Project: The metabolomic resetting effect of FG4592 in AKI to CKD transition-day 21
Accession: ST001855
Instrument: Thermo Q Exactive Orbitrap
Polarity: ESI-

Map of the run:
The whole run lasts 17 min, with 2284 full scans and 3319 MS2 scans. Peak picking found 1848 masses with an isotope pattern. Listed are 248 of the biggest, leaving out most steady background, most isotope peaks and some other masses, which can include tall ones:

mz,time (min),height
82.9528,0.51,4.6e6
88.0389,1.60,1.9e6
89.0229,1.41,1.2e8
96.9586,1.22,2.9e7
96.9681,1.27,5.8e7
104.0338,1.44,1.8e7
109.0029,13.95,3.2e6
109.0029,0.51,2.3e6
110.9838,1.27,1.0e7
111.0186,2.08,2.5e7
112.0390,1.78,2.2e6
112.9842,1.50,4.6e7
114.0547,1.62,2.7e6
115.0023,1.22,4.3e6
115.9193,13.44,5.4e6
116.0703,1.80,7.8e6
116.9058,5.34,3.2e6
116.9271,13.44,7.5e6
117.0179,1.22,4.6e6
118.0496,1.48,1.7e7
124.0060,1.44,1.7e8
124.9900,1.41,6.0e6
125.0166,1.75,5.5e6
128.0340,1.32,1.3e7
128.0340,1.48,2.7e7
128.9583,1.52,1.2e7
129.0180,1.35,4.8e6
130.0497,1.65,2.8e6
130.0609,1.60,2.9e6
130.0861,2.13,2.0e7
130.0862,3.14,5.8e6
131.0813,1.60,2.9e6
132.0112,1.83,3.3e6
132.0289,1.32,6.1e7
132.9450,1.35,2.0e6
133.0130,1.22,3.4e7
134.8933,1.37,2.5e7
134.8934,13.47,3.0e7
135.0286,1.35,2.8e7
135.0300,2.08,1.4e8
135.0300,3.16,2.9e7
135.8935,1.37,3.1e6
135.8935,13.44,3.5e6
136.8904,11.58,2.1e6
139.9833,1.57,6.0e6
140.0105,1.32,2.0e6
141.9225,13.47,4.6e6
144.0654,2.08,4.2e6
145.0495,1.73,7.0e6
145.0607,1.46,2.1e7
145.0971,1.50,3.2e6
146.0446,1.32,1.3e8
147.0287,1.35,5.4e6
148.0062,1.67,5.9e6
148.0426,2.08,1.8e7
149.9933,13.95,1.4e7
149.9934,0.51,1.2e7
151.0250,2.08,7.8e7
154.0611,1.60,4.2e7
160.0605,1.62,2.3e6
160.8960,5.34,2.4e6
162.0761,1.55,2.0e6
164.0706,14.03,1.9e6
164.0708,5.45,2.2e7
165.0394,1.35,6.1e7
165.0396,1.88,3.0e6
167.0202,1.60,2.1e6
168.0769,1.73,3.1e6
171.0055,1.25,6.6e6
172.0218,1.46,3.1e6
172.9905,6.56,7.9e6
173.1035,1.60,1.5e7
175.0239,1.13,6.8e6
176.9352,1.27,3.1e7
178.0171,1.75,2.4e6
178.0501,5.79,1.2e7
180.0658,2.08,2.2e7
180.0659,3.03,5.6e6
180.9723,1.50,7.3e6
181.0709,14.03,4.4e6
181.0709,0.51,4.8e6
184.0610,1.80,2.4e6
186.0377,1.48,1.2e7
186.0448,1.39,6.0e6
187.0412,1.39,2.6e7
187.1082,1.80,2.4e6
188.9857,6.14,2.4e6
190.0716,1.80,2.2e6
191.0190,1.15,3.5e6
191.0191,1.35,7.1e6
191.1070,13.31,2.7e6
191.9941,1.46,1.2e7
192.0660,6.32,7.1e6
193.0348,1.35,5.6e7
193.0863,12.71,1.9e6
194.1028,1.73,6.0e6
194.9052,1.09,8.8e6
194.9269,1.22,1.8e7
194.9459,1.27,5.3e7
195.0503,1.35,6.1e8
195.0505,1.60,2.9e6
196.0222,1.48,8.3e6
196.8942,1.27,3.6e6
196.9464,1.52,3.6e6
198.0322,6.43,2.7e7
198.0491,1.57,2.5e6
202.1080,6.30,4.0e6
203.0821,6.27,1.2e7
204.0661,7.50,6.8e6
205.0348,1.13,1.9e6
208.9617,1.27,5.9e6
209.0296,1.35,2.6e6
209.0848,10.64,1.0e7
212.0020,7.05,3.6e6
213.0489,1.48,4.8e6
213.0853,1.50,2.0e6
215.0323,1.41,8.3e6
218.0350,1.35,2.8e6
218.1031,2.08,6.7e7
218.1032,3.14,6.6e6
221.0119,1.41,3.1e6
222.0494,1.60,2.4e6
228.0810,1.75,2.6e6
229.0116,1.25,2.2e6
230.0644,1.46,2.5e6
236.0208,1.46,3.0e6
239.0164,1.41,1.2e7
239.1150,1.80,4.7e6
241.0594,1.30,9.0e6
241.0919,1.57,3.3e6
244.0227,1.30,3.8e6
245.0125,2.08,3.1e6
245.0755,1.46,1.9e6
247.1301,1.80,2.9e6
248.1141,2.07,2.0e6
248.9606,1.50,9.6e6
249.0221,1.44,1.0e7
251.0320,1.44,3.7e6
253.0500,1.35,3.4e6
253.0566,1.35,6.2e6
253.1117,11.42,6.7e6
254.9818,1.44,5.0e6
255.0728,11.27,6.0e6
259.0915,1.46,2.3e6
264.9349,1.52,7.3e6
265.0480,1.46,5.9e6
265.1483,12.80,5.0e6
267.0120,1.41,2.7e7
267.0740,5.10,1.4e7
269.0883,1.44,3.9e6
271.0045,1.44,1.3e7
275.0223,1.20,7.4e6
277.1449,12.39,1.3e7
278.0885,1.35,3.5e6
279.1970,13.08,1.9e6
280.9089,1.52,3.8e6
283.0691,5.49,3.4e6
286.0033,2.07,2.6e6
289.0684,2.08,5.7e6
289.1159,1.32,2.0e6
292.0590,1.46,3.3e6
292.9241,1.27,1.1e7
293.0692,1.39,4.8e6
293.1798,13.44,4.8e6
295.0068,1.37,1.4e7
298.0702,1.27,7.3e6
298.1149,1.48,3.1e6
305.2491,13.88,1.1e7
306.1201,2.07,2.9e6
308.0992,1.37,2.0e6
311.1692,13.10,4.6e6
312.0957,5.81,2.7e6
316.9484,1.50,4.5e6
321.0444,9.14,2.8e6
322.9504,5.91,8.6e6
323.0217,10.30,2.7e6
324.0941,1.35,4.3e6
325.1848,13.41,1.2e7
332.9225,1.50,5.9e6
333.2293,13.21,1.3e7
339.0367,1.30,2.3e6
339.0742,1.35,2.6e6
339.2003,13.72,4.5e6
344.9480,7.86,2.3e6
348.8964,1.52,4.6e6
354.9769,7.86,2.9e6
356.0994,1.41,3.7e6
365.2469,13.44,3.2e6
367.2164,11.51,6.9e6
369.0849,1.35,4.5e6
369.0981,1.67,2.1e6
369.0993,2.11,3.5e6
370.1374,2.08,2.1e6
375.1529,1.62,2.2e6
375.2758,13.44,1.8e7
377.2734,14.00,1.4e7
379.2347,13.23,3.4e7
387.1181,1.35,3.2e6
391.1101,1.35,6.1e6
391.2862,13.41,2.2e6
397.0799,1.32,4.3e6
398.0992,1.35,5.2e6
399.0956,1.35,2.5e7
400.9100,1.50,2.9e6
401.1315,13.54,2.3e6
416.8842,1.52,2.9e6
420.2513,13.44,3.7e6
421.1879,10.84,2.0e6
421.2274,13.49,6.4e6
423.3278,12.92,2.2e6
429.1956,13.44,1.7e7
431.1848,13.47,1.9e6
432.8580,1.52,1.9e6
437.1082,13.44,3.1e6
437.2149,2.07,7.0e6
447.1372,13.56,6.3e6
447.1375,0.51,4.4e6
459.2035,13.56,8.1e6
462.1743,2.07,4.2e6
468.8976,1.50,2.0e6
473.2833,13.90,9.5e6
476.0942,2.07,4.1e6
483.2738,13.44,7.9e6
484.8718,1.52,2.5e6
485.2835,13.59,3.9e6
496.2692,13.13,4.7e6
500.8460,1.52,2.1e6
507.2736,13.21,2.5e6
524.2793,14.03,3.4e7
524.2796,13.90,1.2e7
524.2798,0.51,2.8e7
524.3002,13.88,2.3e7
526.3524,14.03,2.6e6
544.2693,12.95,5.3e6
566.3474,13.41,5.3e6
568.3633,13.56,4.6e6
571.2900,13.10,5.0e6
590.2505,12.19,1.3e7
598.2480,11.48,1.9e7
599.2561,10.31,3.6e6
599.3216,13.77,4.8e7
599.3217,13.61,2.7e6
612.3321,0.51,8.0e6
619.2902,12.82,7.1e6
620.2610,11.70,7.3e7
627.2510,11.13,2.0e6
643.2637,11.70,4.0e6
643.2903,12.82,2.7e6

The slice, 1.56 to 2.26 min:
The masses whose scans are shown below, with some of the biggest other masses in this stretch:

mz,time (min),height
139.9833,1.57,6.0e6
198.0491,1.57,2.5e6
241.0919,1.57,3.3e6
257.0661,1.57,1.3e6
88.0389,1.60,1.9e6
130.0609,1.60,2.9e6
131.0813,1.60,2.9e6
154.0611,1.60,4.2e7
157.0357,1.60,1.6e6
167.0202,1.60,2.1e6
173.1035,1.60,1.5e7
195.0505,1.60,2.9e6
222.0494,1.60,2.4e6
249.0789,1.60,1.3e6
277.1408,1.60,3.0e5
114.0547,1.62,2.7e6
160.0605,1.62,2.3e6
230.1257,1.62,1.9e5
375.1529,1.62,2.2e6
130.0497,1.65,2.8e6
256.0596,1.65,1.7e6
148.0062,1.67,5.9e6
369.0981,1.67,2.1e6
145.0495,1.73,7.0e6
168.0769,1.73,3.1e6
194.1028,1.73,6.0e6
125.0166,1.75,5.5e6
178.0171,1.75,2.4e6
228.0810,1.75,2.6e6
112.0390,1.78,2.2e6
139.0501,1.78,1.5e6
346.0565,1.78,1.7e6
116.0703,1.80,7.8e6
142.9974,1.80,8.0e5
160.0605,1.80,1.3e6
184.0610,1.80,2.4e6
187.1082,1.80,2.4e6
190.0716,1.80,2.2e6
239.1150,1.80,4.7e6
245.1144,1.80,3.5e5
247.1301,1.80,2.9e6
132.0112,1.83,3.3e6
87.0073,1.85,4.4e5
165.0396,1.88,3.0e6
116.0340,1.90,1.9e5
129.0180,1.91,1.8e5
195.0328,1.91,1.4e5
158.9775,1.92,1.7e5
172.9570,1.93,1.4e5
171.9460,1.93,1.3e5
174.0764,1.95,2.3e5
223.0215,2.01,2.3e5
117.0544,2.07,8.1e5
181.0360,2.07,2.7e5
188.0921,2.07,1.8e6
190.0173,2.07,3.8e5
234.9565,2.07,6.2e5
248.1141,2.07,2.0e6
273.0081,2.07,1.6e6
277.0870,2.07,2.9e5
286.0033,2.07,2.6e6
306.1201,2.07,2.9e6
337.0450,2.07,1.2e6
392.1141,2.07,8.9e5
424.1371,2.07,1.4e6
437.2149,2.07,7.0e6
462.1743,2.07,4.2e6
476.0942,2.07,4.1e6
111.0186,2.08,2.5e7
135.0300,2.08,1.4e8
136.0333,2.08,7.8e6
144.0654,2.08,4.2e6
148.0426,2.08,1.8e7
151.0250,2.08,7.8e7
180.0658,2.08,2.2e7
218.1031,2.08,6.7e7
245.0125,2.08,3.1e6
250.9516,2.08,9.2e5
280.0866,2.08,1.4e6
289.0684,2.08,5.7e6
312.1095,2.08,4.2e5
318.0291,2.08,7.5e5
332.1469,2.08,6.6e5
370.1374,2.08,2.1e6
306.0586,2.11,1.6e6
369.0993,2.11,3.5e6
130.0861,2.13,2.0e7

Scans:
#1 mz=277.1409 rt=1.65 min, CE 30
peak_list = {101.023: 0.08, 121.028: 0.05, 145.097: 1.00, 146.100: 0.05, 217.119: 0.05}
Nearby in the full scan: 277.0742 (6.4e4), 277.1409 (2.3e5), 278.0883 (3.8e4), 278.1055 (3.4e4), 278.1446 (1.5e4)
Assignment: Ion formula probably C16H21O4-. Much of the strong signal is not assigned to this ion.

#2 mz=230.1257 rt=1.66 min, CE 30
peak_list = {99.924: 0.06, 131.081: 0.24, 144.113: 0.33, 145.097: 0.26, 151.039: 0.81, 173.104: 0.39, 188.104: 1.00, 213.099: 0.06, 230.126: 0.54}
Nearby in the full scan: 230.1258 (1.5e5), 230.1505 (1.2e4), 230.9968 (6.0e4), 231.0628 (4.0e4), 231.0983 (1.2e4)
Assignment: Likely formula C8H17N5O3 ([M-H]-, ion C8H16N5O3-). Likely class: Carboxylic acids and derivatives. A better scan would help confirm this.
Peaks: 131.081 C5H11N2O2-; 144.113 C6H14N3O-; 145.097 C6H13N2O2-; 173.104 C6H13N4O2-; 188.104 C7H14N3O3-; 213.099 C8H13N4O3-; 230.126 C8H16N5O3- precursor
Chance of each structure for C8H17N5O3 [M-H]-: Gly-Arg, N=C(N)NCCCC(NC(=O)CN)C(=O)O 0.40; none of these 0.60

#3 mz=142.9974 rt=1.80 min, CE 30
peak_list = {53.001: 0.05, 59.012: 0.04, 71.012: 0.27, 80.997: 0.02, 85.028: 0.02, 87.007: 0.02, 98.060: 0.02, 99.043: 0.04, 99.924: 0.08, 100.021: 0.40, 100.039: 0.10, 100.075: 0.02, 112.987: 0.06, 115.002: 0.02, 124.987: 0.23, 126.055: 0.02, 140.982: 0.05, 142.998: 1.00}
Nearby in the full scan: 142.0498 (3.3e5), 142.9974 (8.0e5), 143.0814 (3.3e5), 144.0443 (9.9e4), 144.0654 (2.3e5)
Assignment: Composition C5H3O5-; not identified further. A better scan would help confirm this.

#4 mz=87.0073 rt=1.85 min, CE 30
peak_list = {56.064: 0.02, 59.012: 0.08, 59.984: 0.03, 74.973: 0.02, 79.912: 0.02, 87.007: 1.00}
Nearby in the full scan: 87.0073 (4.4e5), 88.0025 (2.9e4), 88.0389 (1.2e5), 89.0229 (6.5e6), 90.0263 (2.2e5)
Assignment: Tentative formulas, best first: C3H3O3- 0.73. The first would be C3H4O3 as [M-H]-. Losses from the precursor: CO to 59.012. Small ions: 59.012 C2H3O2-.

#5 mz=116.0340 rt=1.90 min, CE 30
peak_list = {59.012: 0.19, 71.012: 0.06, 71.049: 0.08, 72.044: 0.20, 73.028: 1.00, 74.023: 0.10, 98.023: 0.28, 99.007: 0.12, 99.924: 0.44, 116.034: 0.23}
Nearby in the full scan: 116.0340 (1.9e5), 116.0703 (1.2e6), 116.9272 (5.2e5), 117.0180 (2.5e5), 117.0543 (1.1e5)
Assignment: Likely formula C4H7NO3 ([M-H]-, ion C4H6NO3-). A better scan would help confirm this. The spectrum may be mixed.
Peaks: 59.012 C2H3O2-; 71.012 C3H3O2-; 72.044 C3H6NO-; 73.028 C3H5O2-; 74.023 C2H4NO2-; 98.023 C4H4NO2-; 99.007 C4H3O3-; 116.034 C4H6NO3- precursor
Chance of each structure for C4H7NO3 [M-H]-: Succinamic acid, NC(=O)CCC(=O)O 0.20; 3-amino-2-methyl-3-oxopropanoic acid, CC(C(N)=O)C(=O)O 0.09; none of these 0.71

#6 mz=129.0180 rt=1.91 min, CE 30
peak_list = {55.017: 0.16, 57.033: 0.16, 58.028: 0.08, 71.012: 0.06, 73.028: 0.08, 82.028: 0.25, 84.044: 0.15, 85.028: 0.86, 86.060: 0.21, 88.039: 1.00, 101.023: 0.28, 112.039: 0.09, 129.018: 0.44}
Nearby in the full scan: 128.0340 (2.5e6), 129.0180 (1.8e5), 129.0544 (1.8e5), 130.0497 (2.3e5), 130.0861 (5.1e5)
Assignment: Likely formula C5H6O4 ([M-H]-, ion C5H5O4-). The spectrum may be mixed.

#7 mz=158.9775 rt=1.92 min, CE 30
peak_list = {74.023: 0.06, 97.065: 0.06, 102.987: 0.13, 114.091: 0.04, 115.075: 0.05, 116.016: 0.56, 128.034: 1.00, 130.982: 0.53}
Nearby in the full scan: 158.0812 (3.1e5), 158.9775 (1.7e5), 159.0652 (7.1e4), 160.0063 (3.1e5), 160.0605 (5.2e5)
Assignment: Reads as magnesium adduct ion (MgC3H3O6-). A better scan would help confirm this. The spectrum may be mixed.

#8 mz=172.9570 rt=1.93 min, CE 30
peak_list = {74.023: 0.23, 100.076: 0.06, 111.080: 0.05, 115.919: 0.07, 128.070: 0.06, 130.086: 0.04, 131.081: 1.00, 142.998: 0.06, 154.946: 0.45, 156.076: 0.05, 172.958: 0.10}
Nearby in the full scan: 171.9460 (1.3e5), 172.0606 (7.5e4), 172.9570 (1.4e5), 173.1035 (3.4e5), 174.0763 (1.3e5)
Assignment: Losses from the precursor: H2O to 154.946. The spectrum may be mixed.

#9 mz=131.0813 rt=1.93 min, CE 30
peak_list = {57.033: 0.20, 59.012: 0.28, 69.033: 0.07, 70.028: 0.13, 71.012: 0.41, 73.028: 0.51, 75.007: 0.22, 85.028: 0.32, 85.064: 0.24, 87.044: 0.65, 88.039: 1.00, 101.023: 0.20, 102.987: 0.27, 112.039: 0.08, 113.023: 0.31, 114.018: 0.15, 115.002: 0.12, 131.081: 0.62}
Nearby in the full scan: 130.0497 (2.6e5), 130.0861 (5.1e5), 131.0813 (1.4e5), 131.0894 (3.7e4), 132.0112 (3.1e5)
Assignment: Tentative formulas, best first: C5H11N2O2- 0.57. The first would be C5H12N2O2 as [M-H]-. If C5H11N2O2-: fragments: 88.039 C3H6NO2-, 87.044 C4H7O2-, 85.028 C4H5O2-, 73.028 C3H5O2-, 71.012 C3H3O2-, 70.028 C3H4NO-, 69.033 C4H5O-, 59.012 C2H3O2-, 57.033 C3H5O-. The spectrum may be mixed.

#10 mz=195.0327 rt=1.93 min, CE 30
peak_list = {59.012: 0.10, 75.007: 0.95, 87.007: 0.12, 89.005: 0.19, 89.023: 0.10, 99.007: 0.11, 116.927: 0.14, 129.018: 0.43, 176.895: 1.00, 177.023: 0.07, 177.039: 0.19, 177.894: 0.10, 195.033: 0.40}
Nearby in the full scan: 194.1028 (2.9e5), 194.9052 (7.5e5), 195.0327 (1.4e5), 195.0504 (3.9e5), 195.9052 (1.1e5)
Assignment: Likely formula C6H12O5S ([M-H]-, ion C6H11O5S-). The spectrum may be mixed.
Peaks: 59.012 C2H3O2-; 75.007 C2H3O3-; 87.007 C3H3O3-; 89.005 C3H5OS-; 89.023 C3H5O3-; 99.007 C4H3O3-; 129.018 C5H5O4-; 177.023 C6H9O4S-; 195.033 C6H11O5S- precursor
Chance of each structure for C6H12O5S [M-H]-: CSCC(O)C(O)C(O)C(=O)O (in silico) 0.17; 6-methylsulfanyloxane-2,3,4,5-tetrol, CSC1OC(O)C(O)C(O)C1O 0.04; S-methyl (2R,3R,4R)-2,3,4,5-tetrahydroxypentanethioate, CSC(=O)C(O)C(O)C(O)CO 0.04; none of these 0.75

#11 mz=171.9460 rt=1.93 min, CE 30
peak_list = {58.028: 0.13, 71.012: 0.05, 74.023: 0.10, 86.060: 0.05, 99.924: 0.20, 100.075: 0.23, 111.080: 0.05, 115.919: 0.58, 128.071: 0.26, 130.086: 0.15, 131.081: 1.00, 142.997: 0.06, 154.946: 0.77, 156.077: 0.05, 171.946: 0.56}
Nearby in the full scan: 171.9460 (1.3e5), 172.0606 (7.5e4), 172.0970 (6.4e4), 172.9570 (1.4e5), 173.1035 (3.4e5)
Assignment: No confident match or formula. The spectrum may be mixed.

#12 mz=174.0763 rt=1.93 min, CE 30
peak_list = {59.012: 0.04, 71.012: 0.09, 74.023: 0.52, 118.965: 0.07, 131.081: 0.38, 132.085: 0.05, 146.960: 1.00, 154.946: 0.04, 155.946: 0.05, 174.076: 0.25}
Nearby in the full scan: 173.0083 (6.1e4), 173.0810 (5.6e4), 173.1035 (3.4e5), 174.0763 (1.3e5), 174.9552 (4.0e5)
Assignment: Composition C7H12NO4-; not identified further. Much of the strong signal is not assigned to this ion.

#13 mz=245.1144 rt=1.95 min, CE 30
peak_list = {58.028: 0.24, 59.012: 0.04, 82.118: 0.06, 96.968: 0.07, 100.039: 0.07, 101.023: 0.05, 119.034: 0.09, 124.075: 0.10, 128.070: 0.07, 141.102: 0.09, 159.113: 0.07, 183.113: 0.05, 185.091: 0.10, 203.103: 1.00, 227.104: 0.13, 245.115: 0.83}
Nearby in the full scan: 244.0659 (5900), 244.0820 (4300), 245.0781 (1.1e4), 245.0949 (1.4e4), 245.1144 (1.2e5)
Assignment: Tentative formulas, best first: C10H17N2O5- 0.83. The first would be C10H18N2O5 as [M-H]-. If C10H17N2O5-: fragment formulas: 227.104 C10H15N2O4-, 203.103 C8H15N2O4-, 185.091 C8H13N2O3-, 183.113 C9H15N2O2-, 159.113 C7H15N2O2-, 141.102 C7H13N2O-, 128.070 C6H10NO2-, 124.075 C7H10NO-, 119.034 C4H7O4-, 101.023 C4H5O3-, 100.039 C4H6NO2-, 59.012 C2H3O2-, 58.028 C2H4NO-. Losses from the precursor: H2O to 227.104, C2H2O to 203.103.

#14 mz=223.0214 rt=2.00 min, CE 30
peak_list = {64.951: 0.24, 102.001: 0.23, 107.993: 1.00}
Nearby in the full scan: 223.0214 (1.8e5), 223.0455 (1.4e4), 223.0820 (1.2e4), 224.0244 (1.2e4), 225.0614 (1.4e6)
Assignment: Tentative formulas, best first: C6H11N2O3S2- 0.88. The first would be C6H12N2O3S2 as [M-H]-. If C6H11N2O3S2-: fragment formulas: 107.993 C2H6NS2-, 102.001 C3H4NOS-, 64.951 HS2-.

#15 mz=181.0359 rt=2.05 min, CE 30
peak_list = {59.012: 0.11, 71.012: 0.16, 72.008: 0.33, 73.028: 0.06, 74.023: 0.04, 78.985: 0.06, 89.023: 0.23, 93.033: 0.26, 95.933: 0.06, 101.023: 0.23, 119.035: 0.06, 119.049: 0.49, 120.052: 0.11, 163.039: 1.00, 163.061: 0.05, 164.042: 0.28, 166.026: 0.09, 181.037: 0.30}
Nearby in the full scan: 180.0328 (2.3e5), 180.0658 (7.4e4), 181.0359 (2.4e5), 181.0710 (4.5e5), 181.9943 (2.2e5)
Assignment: Composition C6H5N4O3-; not identified further. A better scan would help confirm this. The spectrum may be mixed.

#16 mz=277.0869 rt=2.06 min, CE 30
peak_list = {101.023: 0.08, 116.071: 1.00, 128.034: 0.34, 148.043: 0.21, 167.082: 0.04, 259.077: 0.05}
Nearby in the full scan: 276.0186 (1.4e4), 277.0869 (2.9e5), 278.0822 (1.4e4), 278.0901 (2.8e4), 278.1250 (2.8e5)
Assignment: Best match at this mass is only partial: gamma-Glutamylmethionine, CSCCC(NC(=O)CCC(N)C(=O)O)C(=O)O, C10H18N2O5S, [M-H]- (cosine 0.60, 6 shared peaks). Tentative formulas, best first: C10H17N2O5S- 0.44. Losses from the precursor: C5H7NO3 to 148.043. Small ions: 116.071 C5H10NO2-.

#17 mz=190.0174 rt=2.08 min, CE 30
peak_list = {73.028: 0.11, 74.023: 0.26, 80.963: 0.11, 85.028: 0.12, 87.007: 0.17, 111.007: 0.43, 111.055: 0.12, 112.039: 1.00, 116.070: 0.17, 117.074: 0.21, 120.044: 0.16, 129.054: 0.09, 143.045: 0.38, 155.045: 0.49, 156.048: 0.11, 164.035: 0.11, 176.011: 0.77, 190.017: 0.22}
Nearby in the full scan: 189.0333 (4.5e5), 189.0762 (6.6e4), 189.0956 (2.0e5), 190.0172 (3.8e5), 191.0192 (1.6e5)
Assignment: Small ions: 87.007 C3H3O3-, 74.023 C2H4NO2-, 73.028 C3H5O2-.

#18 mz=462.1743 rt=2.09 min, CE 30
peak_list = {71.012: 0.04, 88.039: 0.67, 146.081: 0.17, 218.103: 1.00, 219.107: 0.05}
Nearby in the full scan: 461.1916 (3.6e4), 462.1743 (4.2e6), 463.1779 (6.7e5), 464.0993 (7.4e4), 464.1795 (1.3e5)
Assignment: Tentative formulas, best first: C23H28NO9- 0.45. Small ions: 88.039 C3H6NO2-.

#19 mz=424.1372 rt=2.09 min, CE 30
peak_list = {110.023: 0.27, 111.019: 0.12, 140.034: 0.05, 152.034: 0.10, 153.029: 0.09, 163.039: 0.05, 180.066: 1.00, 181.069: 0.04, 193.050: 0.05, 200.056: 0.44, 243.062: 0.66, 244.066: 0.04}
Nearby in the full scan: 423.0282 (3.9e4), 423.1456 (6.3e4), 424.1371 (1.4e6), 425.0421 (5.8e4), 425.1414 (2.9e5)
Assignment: Tentative formulas, best first: C16H27NO10P- 0.56; C15H26N3O9S- 0.14. The first would be C16H28NO10P as [M-H]-. If C16H27NO10P-: fragment formulas: 200.056 C8H10NO5-, 193.050 C10H9O4-, 180.066 C9H10NO3-, 163.039 C9H7O3-, 153.029 C4H10O4P-, 152.034 C7H6NO3-, 140.034 C6H6NO3-, 111.019 C2H8O3P-, 110.023 C5H4NO2-.

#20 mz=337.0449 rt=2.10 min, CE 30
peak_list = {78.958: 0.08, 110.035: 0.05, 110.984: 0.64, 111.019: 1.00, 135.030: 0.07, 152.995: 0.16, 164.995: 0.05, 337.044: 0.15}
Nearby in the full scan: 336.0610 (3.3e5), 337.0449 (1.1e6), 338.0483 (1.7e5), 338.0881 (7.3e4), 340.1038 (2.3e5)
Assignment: Tentatively COP(=O)(O)OCC1OC(n2ccc(=O)[nH]c2=O)C(O)C1O (C10H15N2O9P, [M-H]-). Likely class: Pyrimidine nucleotides.
Peaks: 78.958 O3P-; 110.984 CH4O4P-; 152.995 C3H6O5P-; 164.995 C4H6O5P-; 337.044 C10H14N2O9P- precursor
Chance of each structure for C10H15N2O9P [M-H]-: COP(=O)(O)OCC1OC(n2ccc(=O)[nH]c2=O)C(O)C1O 0.67; none of these 0.33

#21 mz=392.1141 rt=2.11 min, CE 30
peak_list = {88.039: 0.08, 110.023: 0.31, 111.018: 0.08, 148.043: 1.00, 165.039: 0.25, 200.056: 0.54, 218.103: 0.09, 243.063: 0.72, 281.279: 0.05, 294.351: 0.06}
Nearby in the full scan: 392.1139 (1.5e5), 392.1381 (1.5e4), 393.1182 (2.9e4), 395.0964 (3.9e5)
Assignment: Composition C13H21F3NO9-; not identified further. Another ion of the same compound would help confirm this.
Peaks: 88.039 C3H6NO2-; 165.039 C5H9O6-; 218.103 C9H16NO5-

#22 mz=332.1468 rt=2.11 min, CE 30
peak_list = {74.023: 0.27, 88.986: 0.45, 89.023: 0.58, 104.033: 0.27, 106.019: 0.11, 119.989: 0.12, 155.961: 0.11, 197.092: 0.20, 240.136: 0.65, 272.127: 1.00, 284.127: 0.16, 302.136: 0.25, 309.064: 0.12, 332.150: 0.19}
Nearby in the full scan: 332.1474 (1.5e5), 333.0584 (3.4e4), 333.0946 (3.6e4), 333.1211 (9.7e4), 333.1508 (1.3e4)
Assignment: Tentative formulas, best first: C11H27NO8P- 0.35. Losses from the precursor: CH2O to 302.136, C2H4O2 to 272.127. Small ions: 104.033 C3H6NO3-, 89.023 C3H5O3-, 74.023 C2H4NO2-.

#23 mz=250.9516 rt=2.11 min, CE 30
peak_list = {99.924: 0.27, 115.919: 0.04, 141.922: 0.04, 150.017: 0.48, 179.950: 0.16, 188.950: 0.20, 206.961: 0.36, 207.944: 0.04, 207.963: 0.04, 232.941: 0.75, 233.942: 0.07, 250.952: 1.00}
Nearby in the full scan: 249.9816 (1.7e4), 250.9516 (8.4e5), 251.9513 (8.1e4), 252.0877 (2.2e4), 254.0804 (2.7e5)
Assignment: Reads as inorganic or metal-containing ion.

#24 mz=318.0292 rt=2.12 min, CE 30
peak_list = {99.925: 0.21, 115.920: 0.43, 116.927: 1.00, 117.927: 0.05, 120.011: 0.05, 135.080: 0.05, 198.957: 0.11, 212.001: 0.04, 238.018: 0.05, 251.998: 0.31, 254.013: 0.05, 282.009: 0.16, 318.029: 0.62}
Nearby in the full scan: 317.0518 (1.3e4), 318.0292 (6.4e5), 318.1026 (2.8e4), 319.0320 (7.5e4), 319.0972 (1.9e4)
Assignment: Reads as inorganic or metal-containing ion.

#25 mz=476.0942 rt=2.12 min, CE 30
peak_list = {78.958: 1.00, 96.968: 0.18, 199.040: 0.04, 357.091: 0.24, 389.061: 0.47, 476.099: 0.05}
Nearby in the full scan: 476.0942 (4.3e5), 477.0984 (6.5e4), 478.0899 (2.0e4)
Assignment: Reads as inorganic or metal-containing ion.

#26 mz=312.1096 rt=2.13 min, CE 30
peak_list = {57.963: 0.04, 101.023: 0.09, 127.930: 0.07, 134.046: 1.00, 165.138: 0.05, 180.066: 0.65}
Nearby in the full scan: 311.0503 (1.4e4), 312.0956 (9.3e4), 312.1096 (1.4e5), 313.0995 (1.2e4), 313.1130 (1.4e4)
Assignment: Tentative formulas, best first: C14H18NO7- 0.62. The first would be C14H19NO7 as [M-H]-. If C14H18NO7-: assigned ions: 180.066 C9H10NO3-, 134.046 C4H8NO4-, 101.023 C4H5O3-. Losses from the precursor: C5H8O4 to 180.066.

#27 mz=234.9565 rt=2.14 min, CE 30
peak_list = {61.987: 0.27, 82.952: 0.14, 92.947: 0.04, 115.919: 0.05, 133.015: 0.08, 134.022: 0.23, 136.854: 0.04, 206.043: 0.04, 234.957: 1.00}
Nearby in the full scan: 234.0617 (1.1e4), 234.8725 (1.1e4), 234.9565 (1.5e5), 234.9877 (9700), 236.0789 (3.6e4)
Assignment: Reads as inorganic or metal-containing ion.

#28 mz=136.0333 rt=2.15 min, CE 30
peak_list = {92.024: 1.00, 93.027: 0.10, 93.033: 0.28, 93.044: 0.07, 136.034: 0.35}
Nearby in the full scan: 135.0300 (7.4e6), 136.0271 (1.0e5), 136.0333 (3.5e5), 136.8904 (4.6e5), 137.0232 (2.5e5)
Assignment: Composition C5H3N4O-; not identified further. Likely class: Imidazopyrimidines. What was isolated is the M+1 isotope of that ion.

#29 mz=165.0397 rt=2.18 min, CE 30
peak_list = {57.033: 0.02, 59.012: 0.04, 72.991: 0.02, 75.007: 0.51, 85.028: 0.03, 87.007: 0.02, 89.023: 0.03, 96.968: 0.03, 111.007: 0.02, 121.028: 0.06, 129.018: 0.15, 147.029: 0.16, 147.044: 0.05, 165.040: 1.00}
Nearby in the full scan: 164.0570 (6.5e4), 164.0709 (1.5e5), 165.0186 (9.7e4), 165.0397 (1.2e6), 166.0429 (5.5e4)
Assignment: Tentatively Xylonic acid, O=C(O)C(O)C(O)C(O)CO or a related isomer (C5H10O6, [M-H]-). Likely class: Organooxygen compounds.
Peaks: 57.033 C3H5O-; 59.012 C2H3O2-; 72.991 C2HO3-; 75.007 C2H3O3-; 85.028 C4H5O2-; 87.007 C3H3O3-; 89.023 C3H5O3-; 111.007 C5H3O3-; 129.018 C5H5O4-; 147.029 C5H7O5-; 165.040 C5H9O6- precursor
Chance of each structure for C5H10O6 [M-H]-: Xylonic acid, O=C(O)C(O)C(O)C(O)CO 0.46; none of these 0.54

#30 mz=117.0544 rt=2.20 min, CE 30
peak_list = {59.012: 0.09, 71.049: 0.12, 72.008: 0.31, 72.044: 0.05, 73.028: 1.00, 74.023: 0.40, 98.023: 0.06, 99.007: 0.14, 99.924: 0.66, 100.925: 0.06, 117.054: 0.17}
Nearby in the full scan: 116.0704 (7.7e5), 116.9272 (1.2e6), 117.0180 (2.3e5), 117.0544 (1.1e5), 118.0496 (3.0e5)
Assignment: Ion formula probably C5H9O3-. The spectrum may be mixed.

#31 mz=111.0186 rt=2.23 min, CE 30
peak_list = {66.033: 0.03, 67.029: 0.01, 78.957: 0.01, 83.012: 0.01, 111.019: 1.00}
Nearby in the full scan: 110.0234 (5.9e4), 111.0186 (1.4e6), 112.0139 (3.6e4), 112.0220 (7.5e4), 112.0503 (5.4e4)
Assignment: Likely formula C4H4N2O2 ([M-H]-, ion C4H3N2O2-).

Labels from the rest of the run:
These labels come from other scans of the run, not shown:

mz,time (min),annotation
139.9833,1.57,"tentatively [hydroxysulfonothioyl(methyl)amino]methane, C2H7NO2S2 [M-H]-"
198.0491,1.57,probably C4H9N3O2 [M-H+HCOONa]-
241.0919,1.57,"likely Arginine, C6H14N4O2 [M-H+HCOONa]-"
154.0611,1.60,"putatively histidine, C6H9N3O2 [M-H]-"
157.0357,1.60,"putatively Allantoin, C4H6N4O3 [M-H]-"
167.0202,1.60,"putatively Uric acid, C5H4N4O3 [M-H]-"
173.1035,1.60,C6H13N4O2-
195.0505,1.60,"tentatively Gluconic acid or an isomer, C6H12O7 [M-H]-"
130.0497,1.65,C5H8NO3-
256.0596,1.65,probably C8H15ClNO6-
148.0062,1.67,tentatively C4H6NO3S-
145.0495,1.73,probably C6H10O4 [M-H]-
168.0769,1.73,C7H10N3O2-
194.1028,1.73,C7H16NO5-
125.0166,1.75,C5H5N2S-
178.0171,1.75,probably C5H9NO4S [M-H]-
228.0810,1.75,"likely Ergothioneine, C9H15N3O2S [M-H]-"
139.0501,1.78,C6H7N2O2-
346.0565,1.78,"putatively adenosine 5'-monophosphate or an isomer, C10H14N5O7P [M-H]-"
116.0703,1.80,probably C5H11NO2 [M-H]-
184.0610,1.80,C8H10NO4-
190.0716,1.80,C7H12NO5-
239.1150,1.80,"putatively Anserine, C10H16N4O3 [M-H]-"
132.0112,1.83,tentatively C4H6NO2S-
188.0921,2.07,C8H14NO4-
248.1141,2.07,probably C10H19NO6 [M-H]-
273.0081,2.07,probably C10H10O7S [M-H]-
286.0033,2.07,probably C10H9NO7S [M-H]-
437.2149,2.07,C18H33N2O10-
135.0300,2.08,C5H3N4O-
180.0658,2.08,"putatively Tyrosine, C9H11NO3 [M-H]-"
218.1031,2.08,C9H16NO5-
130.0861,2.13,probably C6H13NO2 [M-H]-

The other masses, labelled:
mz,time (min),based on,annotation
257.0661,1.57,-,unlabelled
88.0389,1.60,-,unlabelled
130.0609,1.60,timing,probably [M-H]- of the molecule that gives 198.0491 (C4H9N3O2)
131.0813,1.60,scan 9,unlabelled
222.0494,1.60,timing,probably [M-H+HCOONa]- of the molecule that gives 154.0611 (putatively histidine)
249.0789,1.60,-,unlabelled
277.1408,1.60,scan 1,tentatively C16H21O4- (the spectrum may be mixed)
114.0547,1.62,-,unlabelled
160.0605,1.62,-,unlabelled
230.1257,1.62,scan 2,probably C8H17N5O3 [M-H]-
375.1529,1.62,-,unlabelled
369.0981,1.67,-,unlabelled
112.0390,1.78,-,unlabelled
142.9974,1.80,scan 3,probably C5H3O5-
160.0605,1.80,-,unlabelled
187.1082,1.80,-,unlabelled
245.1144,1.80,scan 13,unlabelled
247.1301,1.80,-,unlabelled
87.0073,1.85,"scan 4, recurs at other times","unlabelled (perhaps background, or a peak's tail)"
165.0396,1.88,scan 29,"tentatively Xylonic acid or an isomer, C5H10O6 [M-H]-"
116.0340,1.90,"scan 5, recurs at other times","probably C4H7NO3 [M-H]- (the spectrum may be mixed) (perhaps background, or a peak's tail)"
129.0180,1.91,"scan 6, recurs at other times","probably C5H6O4 [M-H]- (the spectrum may be mixed) (perhaps background, or a peak's tail)"
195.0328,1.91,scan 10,probably C6H12O5S [M-H]- (the spectrum may be mixed)
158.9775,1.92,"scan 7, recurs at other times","probably a magnesium adduct ion (perhaps background, or a peak's tail)"
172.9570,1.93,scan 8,unlabelled
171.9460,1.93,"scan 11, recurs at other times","unlabelled (perhaps background, or a peak's tail)"
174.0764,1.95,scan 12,probably C7H12NO4- (the spectrum may be mixed)
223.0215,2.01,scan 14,unlabelled
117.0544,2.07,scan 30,tentatively C5H9O3- (the spectrum may be mixed)
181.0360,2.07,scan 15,probably C6H5N4O3- (the spectrum may be mixed)
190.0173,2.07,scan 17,unlabelled
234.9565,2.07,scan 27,probably an inorganic or metal-containing ion
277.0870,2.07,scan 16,unlabelled
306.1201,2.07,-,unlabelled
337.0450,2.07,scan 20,"tentatively COP(=O)(O)OCC1OC(n2ccc(=O)[nH]c2=O)C(O)C1O, C10H15N2O9P [M-H]-"
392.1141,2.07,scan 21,probably C13H21F3NO9-
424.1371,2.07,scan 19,unlabelled
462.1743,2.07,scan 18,unlabelled
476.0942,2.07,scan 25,probably an inorganic or metal-containing ion
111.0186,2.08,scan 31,probably C4H4N2O2 [M-H]-
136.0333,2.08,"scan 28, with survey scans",probably an isotope peak of 135.0300
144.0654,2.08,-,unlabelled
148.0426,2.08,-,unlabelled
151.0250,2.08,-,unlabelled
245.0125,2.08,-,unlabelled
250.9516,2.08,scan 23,probably an inorganic or metal-containing ion
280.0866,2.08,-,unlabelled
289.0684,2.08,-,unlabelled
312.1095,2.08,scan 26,unlabelled
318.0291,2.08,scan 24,probably an inorganic or metal-containing ion
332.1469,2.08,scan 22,unlabelled
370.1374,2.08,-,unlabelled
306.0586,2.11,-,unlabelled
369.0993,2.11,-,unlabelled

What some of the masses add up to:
- At 1.57 min, 2 masses probably come from one molecule, C4H9N3O2: 198.0491 [M-H+HCOONa]- and 130.0609 [M-H]-.
- At 1.60 min, 2 masses probably come from one molecule, putatively histidine (C6H9N3O2): 154.0611 [M-H]- and 222.0494 [M-H+HCOONa]-.